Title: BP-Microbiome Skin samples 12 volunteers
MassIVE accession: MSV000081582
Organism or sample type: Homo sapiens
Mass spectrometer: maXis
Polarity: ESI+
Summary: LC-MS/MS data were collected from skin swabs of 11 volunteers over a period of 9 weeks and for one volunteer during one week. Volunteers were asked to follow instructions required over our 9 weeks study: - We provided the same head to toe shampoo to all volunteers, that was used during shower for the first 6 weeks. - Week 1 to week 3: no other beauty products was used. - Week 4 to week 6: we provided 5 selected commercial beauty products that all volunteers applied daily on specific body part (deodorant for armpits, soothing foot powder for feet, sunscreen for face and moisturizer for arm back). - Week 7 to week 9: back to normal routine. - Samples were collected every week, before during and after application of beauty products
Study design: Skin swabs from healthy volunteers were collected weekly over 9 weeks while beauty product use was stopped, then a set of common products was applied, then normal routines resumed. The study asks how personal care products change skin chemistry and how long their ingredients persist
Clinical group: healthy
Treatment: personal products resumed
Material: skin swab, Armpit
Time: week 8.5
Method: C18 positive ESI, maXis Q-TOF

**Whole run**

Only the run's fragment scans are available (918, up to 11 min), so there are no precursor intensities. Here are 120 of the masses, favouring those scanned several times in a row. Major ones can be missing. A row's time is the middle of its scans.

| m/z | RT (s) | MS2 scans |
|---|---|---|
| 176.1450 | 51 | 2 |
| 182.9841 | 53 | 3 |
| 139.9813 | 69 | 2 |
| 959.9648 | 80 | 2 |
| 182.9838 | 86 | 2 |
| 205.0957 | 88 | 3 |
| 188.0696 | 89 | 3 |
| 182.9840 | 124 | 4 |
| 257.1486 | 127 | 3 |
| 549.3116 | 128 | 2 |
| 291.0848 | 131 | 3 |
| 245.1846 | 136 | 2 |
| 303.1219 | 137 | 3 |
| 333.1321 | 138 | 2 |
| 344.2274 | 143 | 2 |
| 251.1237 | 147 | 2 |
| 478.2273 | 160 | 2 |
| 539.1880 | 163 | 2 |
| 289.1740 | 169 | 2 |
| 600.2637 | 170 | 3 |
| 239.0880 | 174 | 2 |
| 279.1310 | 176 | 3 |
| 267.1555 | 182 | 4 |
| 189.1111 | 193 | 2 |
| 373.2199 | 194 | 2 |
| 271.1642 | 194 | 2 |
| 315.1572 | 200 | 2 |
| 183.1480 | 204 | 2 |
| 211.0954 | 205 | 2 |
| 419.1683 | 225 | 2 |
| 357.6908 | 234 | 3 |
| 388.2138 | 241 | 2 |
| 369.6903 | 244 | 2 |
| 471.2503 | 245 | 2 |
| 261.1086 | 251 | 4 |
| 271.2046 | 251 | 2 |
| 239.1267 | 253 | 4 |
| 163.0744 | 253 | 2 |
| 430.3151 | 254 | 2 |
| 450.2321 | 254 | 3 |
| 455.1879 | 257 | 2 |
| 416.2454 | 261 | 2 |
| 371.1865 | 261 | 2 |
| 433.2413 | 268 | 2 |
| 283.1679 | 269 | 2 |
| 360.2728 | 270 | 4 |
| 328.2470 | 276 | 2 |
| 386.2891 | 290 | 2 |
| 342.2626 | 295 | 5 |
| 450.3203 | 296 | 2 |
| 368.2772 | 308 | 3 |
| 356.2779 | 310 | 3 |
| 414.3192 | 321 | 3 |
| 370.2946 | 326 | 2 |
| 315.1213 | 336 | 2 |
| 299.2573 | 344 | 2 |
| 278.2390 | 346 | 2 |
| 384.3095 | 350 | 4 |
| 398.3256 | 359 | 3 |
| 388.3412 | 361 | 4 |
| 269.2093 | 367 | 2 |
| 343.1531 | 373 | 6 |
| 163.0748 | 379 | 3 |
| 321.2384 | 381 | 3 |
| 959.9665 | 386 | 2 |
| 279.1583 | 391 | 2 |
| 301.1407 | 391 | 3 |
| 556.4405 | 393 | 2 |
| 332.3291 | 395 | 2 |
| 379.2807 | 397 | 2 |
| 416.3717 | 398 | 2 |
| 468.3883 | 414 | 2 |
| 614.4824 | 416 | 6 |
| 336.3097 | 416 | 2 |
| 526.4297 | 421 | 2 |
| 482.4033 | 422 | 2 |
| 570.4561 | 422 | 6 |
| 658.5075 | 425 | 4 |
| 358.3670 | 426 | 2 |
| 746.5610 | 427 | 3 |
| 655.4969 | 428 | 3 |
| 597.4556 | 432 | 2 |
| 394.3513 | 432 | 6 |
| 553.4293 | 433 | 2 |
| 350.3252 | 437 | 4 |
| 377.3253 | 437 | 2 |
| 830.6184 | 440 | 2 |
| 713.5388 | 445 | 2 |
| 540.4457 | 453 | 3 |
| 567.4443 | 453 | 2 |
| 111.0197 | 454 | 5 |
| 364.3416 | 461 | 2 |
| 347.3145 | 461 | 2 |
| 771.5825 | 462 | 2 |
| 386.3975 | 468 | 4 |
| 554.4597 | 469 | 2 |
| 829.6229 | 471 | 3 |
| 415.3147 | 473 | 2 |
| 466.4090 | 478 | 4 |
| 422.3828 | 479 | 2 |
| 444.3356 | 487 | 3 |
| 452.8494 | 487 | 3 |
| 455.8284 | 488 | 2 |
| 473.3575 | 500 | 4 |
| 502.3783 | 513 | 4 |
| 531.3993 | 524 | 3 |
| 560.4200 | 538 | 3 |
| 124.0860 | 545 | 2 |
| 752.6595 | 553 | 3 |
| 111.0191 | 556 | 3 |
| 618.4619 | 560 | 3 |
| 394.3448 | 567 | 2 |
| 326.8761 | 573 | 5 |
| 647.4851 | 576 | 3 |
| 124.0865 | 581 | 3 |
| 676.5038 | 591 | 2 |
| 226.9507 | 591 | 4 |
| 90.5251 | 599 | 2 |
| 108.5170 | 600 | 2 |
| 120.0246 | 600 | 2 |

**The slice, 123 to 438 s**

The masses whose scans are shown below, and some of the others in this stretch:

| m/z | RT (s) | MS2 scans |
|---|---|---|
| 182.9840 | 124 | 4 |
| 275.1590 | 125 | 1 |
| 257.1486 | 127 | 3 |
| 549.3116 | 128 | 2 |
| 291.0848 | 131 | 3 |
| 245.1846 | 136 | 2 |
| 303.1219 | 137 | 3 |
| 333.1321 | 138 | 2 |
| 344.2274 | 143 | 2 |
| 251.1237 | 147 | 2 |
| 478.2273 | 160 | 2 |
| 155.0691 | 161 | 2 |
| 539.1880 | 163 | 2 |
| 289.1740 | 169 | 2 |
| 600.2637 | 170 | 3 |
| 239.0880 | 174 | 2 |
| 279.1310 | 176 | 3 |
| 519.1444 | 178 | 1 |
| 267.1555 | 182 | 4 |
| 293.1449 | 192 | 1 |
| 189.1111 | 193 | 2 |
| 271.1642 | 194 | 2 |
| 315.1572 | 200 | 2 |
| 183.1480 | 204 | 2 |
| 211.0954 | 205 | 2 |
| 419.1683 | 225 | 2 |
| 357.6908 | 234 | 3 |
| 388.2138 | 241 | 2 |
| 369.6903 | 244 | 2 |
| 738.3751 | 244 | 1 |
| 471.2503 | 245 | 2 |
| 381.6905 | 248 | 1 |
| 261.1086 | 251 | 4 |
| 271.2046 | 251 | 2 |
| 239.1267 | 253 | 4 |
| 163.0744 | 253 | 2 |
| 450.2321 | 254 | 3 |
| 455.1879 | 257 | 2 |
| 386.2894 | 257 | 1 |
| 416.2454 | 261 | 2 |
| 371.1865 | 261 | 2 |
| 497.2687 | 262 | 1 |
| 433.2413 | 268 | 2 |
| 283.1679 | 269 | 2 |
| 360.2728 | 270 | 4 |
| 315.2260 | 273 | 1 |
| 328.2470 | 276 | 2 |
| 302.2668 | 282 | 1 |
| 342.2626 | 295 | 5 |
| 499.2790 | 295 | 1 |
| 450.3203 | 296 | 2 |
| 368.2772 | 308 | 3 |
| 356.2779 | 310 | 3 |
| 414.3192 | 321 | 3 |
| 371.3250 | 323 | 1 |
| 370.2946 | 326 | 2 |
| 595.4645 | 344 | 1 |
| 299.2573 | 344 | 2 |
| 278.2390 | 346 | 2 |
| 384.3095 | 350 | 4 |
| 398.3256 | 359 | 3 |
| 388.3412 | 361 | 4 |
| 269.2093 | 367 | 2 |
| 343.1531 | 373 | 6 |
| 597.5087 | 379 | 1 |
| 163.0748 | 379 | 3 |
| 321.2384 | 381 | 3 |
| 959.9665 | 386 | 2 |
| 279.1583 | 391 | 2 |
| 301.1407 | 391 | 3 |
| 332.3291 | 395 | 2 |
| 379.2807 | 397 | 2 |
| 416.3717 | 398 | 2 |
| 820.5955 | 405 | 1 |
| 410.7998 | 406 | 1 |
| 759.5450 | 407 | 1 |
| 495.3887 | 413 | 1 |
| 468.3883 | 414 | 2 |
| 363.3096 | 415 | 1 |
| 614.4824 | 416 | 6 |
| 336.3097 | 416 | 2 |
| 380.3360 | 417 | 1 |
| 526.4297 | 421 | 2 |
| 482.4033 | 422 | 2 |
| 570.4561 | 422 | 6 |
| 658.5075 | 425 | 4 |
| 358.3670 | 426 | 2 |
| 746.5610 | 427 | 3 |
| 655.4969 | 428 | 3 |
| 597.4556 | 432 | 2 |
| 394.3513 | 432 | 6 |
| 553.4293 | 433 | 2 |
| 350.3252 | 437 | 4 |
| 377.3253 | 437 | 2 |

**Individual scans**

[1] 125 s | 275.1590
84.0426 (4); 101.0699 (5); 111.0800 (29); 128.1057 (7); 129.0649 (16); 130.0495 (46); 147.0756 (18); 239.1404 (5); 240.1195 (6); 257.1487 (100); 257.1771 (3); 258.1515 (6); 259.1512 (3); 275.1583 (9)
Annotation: [M+H]+ of C12H22N2O5; best candidate, uncertain: N(2)-(3-hydroxy-3-methylhexanoyl)-glutamine, CCCC(C)(O)CC(=O)NC(CCC(N)=O)C(=O)O. (p = 0.60).
Assigned peaks: 275.1583 = C12H23N2O5+ precursor; 257.1487 = C12H21N2O4+; 239.1404 = C12H19N2O3+; 147.0756 = C5H11N2O3+; 130.0495 = C5H8NO3+; 129.0649 = C5H9N2O2+; 128.1057 = C7H14NO+; 111.0800 = C7H11O+; 101.0699 = C4H9N2O+
Structure candidates for C12H22N2O5 [M+H]+, most likely first: N(2)-(3-hydroxy-3-methylhexanoyl)-glutamine, CCCC(C)(O)CC(=O)NC(CCC(N)=O)C(=O)O, p=60%; not listed, p=40%

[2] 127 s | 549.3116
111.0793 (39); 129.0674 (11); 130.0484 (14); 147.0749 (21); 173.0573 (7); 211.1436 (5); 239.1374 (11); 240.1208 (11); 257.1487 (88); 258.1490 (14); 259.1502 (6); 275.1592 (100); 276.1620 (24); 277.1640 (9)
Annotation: Appears at about the same time as scan 1, and together they fit one molecule, C12H22N2O5, as [M+H]+ there and [2M+H]+ here. The ion is then C24H45N4O10+.
Assigned peaks: 275.1592 = C12H23N2O5+; 258.1490 = C16H20NO2+; 257.1487 = C12H21N2O4+; 239.1374 = C12H19N2O3+; 211.1436 = C11H19N2O2+; 147.0749 = C5H11N2O3+; 111.0793 = C7H11O+

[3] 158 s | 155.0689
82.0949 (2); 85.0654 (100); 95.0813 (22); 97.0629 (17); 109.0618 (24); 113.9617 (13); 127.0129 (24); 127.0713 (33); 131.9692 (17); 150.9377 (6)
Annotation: Ion formula C8H11O3+; adduct and structure open. A better scan would help confirm this.

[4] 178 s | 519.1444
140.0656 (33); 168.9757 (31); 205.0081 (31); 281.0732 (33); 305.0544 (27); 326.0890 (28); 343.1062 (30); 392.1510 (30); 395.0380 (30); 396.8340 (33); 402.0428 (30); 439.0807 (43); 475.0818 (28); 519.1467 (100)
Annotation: Tentative composition C23H28NaO12+. This ion alone may not settle the call.

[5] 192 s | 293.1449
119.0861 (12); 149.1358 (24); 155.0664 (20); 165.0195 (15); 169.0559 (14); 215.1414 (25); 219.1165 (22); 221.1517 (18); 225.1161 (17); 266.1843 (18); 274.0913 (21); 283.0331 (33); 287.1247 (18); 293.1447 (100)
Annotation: Tentative composition C13H22N2NaO4+. This ion alone may not settle the call.

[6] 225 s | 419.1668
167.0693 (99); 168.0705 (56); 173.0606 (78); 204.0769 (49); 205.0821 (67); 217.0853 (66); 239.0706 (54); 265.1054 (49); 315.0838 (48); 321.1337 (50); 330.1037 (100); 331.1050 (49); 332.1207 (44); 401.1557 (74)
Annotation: Tentative composition C22H27O8+.

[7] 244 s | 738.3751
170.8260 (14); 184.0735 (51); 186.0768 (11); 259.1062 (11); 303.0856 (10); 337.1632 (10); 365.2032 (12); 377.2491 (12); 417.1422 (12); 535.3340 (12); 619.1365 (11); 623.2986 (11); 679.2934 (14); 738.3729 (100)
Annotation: Level 4: C42H46F3N7O2 | [M+H]+.
Assigned peaks: 738.3729 = C42H47F3N7O2+ precursor; 679.2934 = C39H38F3N6O2+

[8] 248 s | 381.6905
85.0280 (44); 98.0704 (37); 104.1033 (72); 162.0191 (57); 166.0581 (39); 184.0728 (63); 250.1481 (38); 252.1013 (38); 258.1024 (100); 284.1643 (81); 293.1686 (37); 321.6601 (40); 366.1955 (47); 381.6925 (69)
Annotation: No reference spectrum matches. No formula scored well.

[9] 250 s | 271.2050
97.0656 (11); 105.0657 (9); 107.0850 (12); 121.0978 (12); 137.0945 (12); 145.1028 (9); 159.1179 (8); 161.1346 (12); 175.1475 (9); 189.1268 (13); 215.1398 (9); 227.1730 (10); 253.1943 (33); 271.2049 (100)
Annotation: Ion formula C19H27O+; adduct and structure open. (p = 0.96).
Assigned peaks: 271.2049 = C19H27O+ precursor; 253.1943 = C19H25+; 189.1268 = C13H17O+; 175.1475 = C13H19+; 159.1179 = C12H15+; 137.0945 = C9H13O+; 107.0850 = C8H11+; 97.0656 = C6H9O+

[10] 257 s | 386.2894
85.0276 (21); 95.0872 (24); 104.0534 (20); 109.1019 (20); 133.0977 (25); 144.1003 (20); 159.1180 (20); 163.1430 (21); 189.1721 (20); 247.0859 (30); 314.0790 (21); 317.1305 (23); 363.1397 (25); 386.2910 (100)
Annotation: Lipid: CAR 14:1;O (C21H39NO5, [M+H]+).
Assigned peaks: 386.2910 = C21H40NO5+ precursor; 159.1180 = C12H15+; 144.1003 = C7H14NO2+; 109.1019 = C8H13+; 85.0276 = C4H5O2+

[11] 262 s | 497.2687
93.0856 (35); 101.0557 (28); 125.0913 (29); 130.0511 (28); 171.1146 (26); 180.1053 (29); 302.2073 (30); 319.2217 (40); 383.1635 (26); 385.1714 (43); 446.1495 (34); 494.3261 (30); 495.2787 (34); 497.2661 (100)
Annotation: Tentatively LTD4, CCCCCC=CCC=CC=CC=CC(SCC(N)C(=O)NCC(=O)O)C(O)CCCC(=O)O or a related isomer (C25H40N2O6S, [M+H]+). A better scan would help confirm this. (p = 0.54).
Assigned peaks: 497.2661 = C25H41N2O6S+ precursor; 383.1635 = C18H27N2O5S+; 180.1053 = C7H18NO2S+; 130.0511 = C5H8NO3+

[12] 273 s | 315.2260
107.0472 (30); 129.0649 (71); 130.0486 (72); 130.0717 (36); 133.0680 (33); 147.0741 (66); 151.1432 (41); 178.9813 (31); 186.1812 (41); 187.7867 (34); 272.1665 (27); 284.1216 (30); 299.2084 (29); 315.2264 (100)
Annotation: Tentative composition C16H31N2O4+. Some main peaks are unassigned, so the spectrum may be mixed.

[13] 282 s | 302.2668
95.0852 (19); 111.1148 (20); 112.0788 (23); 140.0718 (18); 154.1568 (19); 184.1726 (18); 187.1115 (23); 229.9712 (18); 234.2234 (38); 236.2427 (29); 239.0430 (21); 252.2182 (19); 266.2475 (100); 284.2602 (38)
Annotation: Tentative composition C17H36NO3+. A better scan would help confirm this. Some main peaks are unassigned, so the spectrum may be mixed.

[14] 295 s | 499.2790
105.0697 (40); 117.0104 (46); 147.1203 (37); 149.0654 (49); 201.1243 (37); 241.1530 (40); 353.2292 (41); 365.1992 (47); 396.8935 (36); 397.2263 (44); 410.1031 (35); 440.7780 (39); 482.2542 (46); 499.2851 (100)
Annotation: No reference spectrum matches. Ranked ion formulas (unconfirmed): C24H43N4O3S2+ 0.08. Precursor loses NH3 to 482.2542. Fragments with one fitting formula: 105.0697 C8H9+.

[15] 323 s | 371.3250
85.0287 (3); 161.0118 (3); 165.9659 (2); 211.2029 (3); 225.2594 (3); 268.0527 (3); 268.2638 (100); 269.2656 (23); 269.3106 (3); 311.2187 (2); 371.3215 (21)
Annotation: Ion formula C21H43N2O3+; adduct and structure open. (p = 0.99).
Assigned peaks: 268.2638 = C17H34NO+

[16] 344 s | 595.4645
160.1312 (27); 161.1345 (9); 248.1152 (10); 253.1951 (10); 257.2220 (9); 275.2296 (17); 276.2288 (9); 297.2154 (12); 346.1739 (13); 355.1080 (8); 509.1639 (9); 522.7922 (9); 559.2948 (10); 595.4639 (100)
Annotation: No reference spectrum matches. No formula scored well.

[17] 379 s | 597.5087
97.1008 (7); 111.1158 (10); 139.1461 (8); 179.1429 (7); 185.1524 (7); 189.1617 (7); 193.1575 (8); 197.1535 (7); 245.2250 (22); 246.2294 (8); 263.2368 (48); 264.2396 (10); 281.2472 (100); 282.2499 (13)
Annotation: Ion formula C36H69O6+; adduct and structure open. (p = 0.99).
Assigned peaks: 281.2472 = C18H33O2+; 263.2368 = C18H31O+; 245.2250 = C18H29+; 197.1535 = C12H21O2+; 193.1575 = C13H21O+; 185.1524 = C11H21O2+; 179.1429 = C12H19O+; 111.1158 = C8H15+; 97.1008 = C7H13+

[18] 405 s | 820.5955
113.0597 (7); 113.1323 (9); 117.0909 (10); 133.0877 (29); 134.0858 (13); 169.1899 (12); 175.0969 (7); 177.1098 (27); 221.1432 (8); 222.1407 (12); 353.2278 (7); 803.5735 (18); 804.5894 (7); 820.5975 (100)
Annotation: Tentative composition C40H86NO15+. This spectrum alone may not be enough to confirm it.

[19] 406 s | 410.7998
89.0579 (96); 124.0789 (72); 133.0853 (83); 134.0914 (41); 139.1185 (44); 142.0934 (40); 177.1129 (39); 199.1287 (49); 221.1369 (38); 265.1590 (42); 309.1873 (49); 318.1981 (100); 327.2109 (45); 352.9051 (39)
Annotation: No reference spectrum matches. No formula scored well.

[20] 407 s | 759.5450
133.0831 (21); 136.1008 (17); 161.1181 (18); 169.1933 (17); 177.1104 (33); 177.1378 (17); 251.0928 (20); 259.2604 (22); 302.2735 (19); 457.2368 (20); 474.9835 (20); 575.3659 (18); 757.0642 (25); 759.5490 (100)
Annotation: Tentative composition C38H79O14+. This ion alone may not settle the call. Some main peaks are unassigned, so the spectrum may be mixed.

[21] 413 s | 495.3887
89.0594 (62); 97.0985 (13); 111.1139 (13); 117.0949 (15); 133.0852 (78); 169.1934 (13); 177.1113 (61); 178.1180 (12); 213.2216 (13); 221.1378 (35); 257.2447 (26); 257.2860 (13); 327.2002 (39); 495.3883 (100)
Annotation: Ion C26H55O8+, likely [M+H]+ of C26H54O8; structure open. (p = 0.93).
Assigned peaks: 495.3883 = C26H55O8+ precursor; 327.2002 = C14H31O8+; 257.2860 = C17H37O+; 221.1378 = C10H21O5+; 213.2216 = C14H29O+; 177.1113 = C8H17O4+; 169.1934 = C12H25+; 133.0852 = C6H13O3+; 89.0594 = C4H9O2+
Structure candidates for C26H54O8 [M+H]+, most likely first: Dodecylheptaglycol, CCCCCCCCCCCCOCCOCCOCCOCCOCCOCCOCCO, p=48%; not listed, p=52%

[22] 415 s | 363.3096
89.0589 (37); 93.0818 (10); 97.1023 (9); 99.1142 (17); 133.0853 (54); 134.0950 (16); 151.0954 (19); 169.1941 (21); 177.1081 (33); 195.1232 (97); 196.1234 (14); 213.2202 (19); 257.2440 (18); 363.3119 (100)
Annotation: Ion formula C20H43O5+; adduct and structure open. (p = 1.00).
Assigned peaks: 363.3119 = C20H43O5+ precursor; 213.2202 = C14H29O+; 195.1232 = C8H19O5+; 169.1941 = C12H25+; 151.0954 = C6H15O4+; 97.1023 = C7H13+

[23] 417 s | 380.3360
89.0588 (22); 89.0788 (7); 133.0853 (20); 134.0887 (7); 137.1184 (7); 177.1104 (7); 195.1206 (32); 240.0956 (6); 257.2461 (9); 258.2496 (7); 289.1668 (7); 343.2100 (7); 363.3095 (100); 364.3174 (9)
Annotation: [M+NH4]+ of C20H42O5; probably 3,6,9,12-Tetraoxatetracosan-1-ol, CCCCCCCCCCCCOCCOCCOCCOCCO or a near isomer. (p = 0.79).
Assigned peaks: 363.3095 = C20H43O5+

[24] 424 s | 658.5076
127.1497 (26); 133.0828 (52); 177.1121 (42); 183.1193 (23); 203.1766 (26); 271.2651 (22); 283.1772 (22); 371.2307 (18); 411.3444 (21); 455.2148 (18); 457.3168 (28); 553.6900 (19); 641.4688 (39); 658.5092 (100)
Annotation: Tentative composition C33H72NO11+. A better scan would help confirm this. Some main peaks are unassigned, so the spectrum may be mixed.

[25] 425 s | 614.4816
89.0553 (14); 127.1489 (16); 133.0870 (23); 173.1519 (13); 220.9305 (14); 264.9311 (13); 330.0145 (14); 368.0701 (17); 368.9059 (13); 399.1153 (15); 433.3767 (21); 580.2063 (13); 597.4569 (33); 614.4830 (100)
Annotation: Ion formula C31H68NO10+; adduct and structure open. A better scan would help confirm this.

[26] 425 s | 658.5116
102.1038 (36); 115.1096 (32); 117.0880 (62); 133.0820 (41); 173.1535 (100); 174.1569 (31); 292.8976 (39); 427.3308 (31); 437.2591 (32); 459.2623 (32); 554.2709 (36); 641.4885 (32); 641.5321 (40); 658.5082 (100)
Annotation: Tentative composition C33H72NO11+. A better scan would help confirm this. Some main peaks are unassigned, so the spectrum may be mixed.

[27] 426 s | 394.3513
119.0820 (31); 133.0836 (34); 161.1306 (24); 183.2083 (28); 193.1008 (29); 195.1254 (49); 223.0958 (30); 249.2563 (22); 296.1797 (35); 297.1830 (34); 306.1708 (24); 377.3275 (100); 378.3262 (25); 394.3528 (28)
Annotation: Ion formula C21H48NO5+; adduct and structure open. A better scan would help confirm this. Some main peaks are unassigned, so the spectrum may be mixed.

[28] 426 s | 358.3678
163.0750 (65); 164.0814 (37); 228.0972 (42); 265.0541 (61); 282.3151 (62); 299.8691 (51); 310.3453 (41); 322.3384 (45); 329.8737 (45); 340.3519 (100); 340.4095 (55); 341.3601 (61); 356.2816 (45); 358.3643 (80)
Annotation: Tentative composition C22H48NO2+.

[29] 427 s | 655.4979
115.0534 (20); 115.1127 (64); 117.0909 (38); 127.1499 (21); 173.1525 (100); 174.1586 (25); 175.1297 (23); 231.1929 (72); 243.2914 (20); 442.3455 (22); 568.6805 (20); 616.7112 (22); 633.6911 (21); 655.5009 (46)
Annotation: Ion formula C34H71O11+; adduct and structure open. A better scan would help confirm this. Some main peaks are unassigned, so the spectrum may be mixed.

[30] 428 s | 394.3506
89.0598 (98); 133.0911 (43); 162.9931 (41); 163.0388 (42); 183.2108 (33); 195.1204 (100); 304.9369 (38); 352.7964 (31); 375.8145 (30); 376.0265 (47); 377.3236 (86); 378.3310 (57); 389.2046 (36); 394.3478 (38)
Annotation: Ion formula C21H48NO5+; adduct and structure open. A better scan would help confirm this. Some main peaks are unassigned, so the spectrum may be mixed.

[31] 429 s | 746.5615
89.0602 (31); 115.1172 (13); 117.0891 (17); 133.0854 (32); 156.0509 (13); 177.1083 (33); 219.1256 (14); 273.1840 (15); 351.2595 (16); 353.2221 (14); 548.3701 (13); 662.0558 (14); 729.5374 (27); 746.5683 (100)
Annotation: Tentative composition C37H80NO13+.

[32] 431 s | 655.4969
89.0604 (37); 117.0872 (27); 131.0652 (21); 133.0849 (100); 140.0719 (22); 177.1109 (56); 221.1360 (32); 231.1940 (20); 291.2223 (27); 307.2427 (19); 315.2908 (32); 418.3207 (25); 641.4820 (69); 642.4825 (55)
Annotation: Tentative composition C34H71O11+. Some main peaks are unassigned, so the spectrum may be mixed.

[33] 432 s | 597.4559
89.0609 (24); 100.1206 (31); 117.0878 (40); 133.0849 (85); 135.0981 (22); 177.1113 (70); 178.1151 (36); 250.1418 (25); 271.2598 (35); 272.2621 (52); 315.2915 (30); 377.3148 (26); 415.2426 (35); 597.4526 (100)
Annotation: Tentative composition C31H65O10+. A better scan would help confirm this. Some main peaks are unassigned, so the spectrum may be mixed.

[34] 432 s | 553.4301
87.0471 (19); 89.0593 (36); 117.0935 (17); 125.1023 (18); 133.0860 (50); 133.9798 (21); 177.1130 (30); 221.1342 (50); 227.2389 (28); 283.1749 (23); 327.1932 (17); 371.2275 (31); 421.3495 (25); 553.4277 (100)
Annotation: Tentative composition C29H61O9+. A better scan would help confirm this.

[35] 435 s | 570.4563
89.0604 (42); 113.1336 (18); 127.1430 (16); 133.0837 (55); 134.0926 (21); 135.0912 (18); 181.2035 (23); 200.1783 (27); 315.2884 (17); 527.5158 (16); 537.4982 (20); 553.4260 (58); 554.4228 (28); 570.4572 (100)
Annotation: Ion formula C29H64NO9+; adduct and structure open. A better scan would help confirm this.

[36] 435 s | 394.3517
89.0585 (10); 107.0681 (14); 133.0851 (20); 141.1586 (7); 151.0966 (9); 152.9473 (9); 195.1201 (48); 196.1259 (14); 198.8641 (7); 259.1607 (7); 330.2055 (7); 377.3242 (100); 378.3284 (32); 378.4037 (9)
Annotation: Tentative composition C21H48NO5+. A better scan would help confirm this. (p = 0.83).
Assigned peaks: 377.3242 = C21H45O5+; 151.0966 = C6H15O4+

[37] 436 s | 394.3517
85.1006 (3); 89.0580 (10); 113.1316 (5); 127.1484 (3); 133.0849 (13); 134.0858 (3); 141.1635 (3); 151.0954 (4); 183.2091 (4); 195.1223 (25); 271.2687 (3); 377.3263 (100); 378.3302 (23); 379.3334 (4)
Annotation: Ion C21H48NO5+, likely [M+NH4]+ of C21H44O5; structure open. (p = 0.85). Class: Organooxygen compounds.
Assigned peaks: 377.3263 = C21H45O5+; 195.1223 = C8H19O5+; 183.2091 = C13H27+; 151.0954 = C6H15O4+; 113.1316 = C8H17+
Structure candidates for C21H44O5 [M+NH4]+, most likely first: 2-[2-[2-(2-tridecoxyethoxy)ethoxy]ethoxy]ethanol, CCCCCCCCCCCCCOCCOCCOCCOCCO, p=24%; 2-[2-[2-[2-(11-methyldodecoxy)ethoxy]ethoxy]ethoxy]ethanol, CC(C)CCCCCCCCCCOCCOCCOCCOCCO, p=3%; not listed, p=73%

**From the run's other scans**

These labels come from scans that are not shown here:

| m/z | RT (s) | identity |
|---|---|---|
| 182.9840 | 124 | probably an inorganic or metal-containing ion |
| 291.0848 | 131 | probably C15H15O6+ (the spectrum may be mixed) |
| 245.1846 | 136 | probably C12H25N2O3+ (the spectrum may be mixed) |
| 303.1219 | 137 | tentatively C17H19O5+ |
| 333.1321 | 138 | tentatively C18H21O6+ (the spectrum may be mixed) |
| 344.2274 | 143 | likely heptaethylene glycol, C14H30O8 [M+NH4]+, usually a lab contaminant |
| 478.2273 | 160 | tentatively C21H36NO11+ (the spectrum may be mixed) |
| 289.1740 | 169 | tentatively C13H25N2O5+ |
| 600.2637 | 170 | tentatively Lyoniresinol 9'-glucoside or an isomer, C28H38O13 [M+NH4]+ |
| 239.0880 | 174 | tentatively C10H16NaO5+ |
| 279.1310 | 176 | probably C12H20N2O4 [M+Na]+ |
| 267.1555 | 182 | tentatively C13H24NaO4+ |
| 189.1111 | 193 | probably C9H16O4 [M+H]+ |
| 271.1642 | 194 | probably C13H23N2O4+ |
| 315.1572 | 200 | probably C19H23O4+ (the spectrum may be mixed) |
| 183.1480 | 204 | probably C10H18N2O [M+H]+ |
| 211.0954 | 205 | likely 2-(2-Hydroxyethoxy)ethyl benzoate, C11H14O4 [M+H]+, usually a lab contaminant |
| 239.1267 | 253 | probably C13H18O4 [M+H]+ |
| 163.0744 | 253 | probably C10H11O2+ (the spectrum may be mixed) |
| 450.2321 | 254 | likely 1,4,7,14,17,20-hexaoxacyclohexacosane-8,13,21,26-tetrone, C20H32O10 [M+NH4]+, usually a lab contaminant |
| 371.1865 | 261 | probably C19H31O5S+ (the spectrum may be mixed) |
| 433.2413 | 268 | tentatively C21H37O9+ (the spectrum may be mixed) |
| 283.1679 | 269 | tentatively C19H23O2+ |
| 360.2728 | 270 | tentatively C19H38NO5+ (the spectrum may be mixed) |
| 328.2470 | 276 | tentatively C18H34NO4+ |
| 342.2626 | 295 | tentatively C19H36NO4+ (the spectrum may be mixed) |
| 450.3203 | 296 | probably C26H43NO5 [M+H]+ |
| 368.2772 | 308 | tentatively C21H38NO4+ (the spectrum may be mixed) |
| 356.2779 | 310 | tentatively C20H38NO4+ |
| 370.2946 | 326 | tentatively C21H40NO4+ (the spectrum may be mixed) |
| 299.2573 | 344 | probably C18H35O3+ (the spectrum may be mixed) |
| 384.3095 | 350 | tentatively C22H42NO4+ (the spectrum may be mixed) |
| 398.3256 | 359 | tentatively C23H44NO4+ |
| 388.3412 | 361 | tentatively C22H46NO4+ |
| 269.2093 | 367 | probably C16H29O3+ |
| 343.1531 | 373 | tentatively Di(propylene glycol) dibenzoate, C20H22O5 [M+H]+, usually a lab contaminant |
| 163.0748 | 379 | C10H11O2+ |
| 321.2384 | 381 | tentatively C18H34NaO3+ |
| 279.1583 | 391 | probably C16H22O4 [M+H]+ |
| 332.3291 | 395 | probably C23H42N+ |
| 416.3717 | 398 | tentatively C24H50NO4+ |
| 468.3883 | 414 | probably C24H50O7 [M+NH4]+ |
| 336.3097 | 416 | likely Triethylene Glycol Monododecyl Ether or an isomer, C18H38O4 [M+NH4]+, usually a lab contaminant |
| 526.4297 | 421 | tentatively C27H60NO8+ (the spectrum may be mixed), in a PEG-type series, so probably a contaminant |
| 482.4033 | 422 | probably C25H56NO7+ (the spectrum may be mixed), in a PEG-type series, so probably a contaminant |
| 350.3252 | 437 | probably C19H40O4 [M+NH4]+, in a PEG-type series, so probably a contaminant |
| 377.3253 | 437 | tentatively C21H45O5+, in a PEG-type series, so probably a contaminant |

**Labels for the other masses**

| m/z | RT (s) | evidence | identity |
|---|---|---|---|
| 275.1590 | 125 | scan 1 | tentatively N(2)-(3-hydroxy-3-methylhexanoyl)-glutamine, C12H22N2O5 [M+H]+ |
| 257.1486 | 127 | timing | probably [M+H-H2O]+ of the molecule that gives 275.1590 (tentatively N(2)-(3-hydroxy-3-methylhexanoyl)-glutamine) |
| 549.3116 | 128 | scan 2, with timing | probably [2M+H]+ of the molecule that gives 275.1590 (tentatively N(2)-(3-hydroxy-3-methylhexanoyl)-glutamine) |
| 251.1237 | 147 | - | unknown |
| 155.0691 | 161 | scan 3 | probably C8H11O3+ |
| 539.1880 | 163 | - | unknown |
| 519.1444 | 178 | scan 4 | tentatively C23H28NaO12+ |
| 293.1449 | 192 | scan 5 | tentatively C13H22N2NaO4+ |
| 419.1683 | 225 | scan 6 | tentatively C22H27O8+ |
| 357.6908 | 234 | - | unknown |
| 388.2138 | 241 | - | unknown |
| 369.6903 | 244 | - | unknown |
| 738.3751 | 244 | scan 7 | probably C42H46F3N7O2 [M+H]+ |
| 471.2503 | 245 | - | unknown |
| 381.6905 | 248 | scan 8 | unknown |
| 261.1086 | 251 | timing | probably [M+Na]+ of the molecule that gives 239.1267 (C13H18O4) |
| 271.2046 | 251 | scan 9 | C19H27O+ |
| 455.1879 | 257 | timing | probably [M+Na]+ of the molecule that gives 450.2321 (C20H32O10), usually a lab contaminant |
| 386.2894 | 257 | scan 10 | CAR 14:1;O, C21H39NO5 [M+H]+ |
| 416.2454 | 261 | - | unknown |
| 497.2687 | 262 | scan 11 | tentatively LTD4 or an isomer, C25H40N2O6S [M+H]+ |
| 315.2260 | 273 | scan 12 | tentatively C16H31N2O4+ (the spectrum may be mixed) |
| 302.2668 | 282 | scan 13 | tentatively C17H36NO3+ (the spectrum may be mixed) |
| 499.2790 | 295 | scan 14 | unknown |
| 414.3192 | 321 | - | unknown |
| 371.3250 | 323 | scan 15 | C21H43N2O3+ |
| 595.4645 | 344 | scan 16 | unknown |
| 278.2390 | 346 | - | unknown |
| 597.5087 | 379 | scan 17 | C36H69O6+ |
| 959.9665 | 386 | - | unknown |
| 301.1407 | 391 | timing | probably [M+Na]+ of the molecule that gives 279.1583 (C16H22O4) |
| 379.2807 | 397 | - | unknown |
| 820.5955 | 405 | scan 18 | tentatively C40H86NO15+ |
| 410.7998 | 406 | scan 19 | unknown |
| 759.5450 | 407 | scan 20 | tentatively C38H79O14+ (the spectrum may be mixed) |
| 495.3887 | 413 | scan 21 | probably C26H54O8 [M+H]+, in a PEG-type series, so probably a contaminant |
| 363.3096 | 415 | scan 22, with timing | probably [M+H]+ of the molecule that gives 380.3360 (likely 3,6,9,12-Tetraoxatetracosan-1-ol or an isomer), usually a lab contaminant |
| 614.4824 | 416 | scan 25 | probably C31H68NO10+, in a PEG-type series, so probably a contaminant |
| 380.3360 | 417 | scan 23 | likely 3,6,9,12-Tetraoxatetracosan-1-ol or an isomer, C20H42O5 [M+NH4]+, usually a lab contaminant |
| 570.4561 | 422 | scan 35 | probably C29H64NO9+, in a PEG-type series, so probably a contaminant |
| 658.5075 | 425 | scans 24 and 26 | tentatively C33H72NO11+ (the spectrum may be mixed), in a PEG-type series, so probably a contaminant |
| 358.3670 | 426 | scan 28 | tentatively C22H48NO2+ |
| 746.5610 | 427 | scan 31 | tentatively C37H80NO13+, in a PEG-type series, so probably a contaminant |
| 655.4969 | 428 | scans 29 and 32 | probably C34H71O11+ (the spectrum may be mixed) |
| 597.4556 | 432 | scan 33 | tentatively C31H65O10+ (the spectrum may be mixed), in a PEG-type series, so probably a contaminant |
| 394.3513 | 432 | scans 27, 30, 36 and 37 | probably C21H44O5 [M+NH4]+, in a PEG-type series, so probably a contaminant |
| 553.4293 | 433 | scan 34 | tentatively C29H61O9+, in a PEG-type series, so probably a contaminant |

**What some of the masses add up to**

- At 125 s, 3 masses probably come from one molecule, tentatively N(2)-(3-hydroxy-3-methylhexanoyl)-glutamine (C12H22N2O5): 275.1590 [M+H]+, 257.1486 [M+H-H2O]+ and 549.3116 [2M+H]+.
- At 253 s, 2 masses probably come from one molecule, C13H18O4: 239.1267 [M+H]+ and 261.1086 [M+Na]+.
- At 254 s, 2 masses probably come from one molecule, likely 1,4,7,14,17,20-hexaoxacyclohexacosane-8,13,21,26-tetrone (C20H32O10), usually a lab contaminant: 450.2321 [M+NH4]+ and 455.1879 [M+Na]+.
- At 391 s, 2 masses probably come from one molecule, C16H22O4: 279.1583 [M+H]+ and 301.1407 [M+Na]+.
- At 417 s, 2 masses probably come from one molecule, likely 3,6,9,12-Tetraoxatetracosan-1-ol or an isomer (C20H42O5), usually a lab contaminant: 380.3360 [M+NH4]+ and 363.3096 [M+H]+.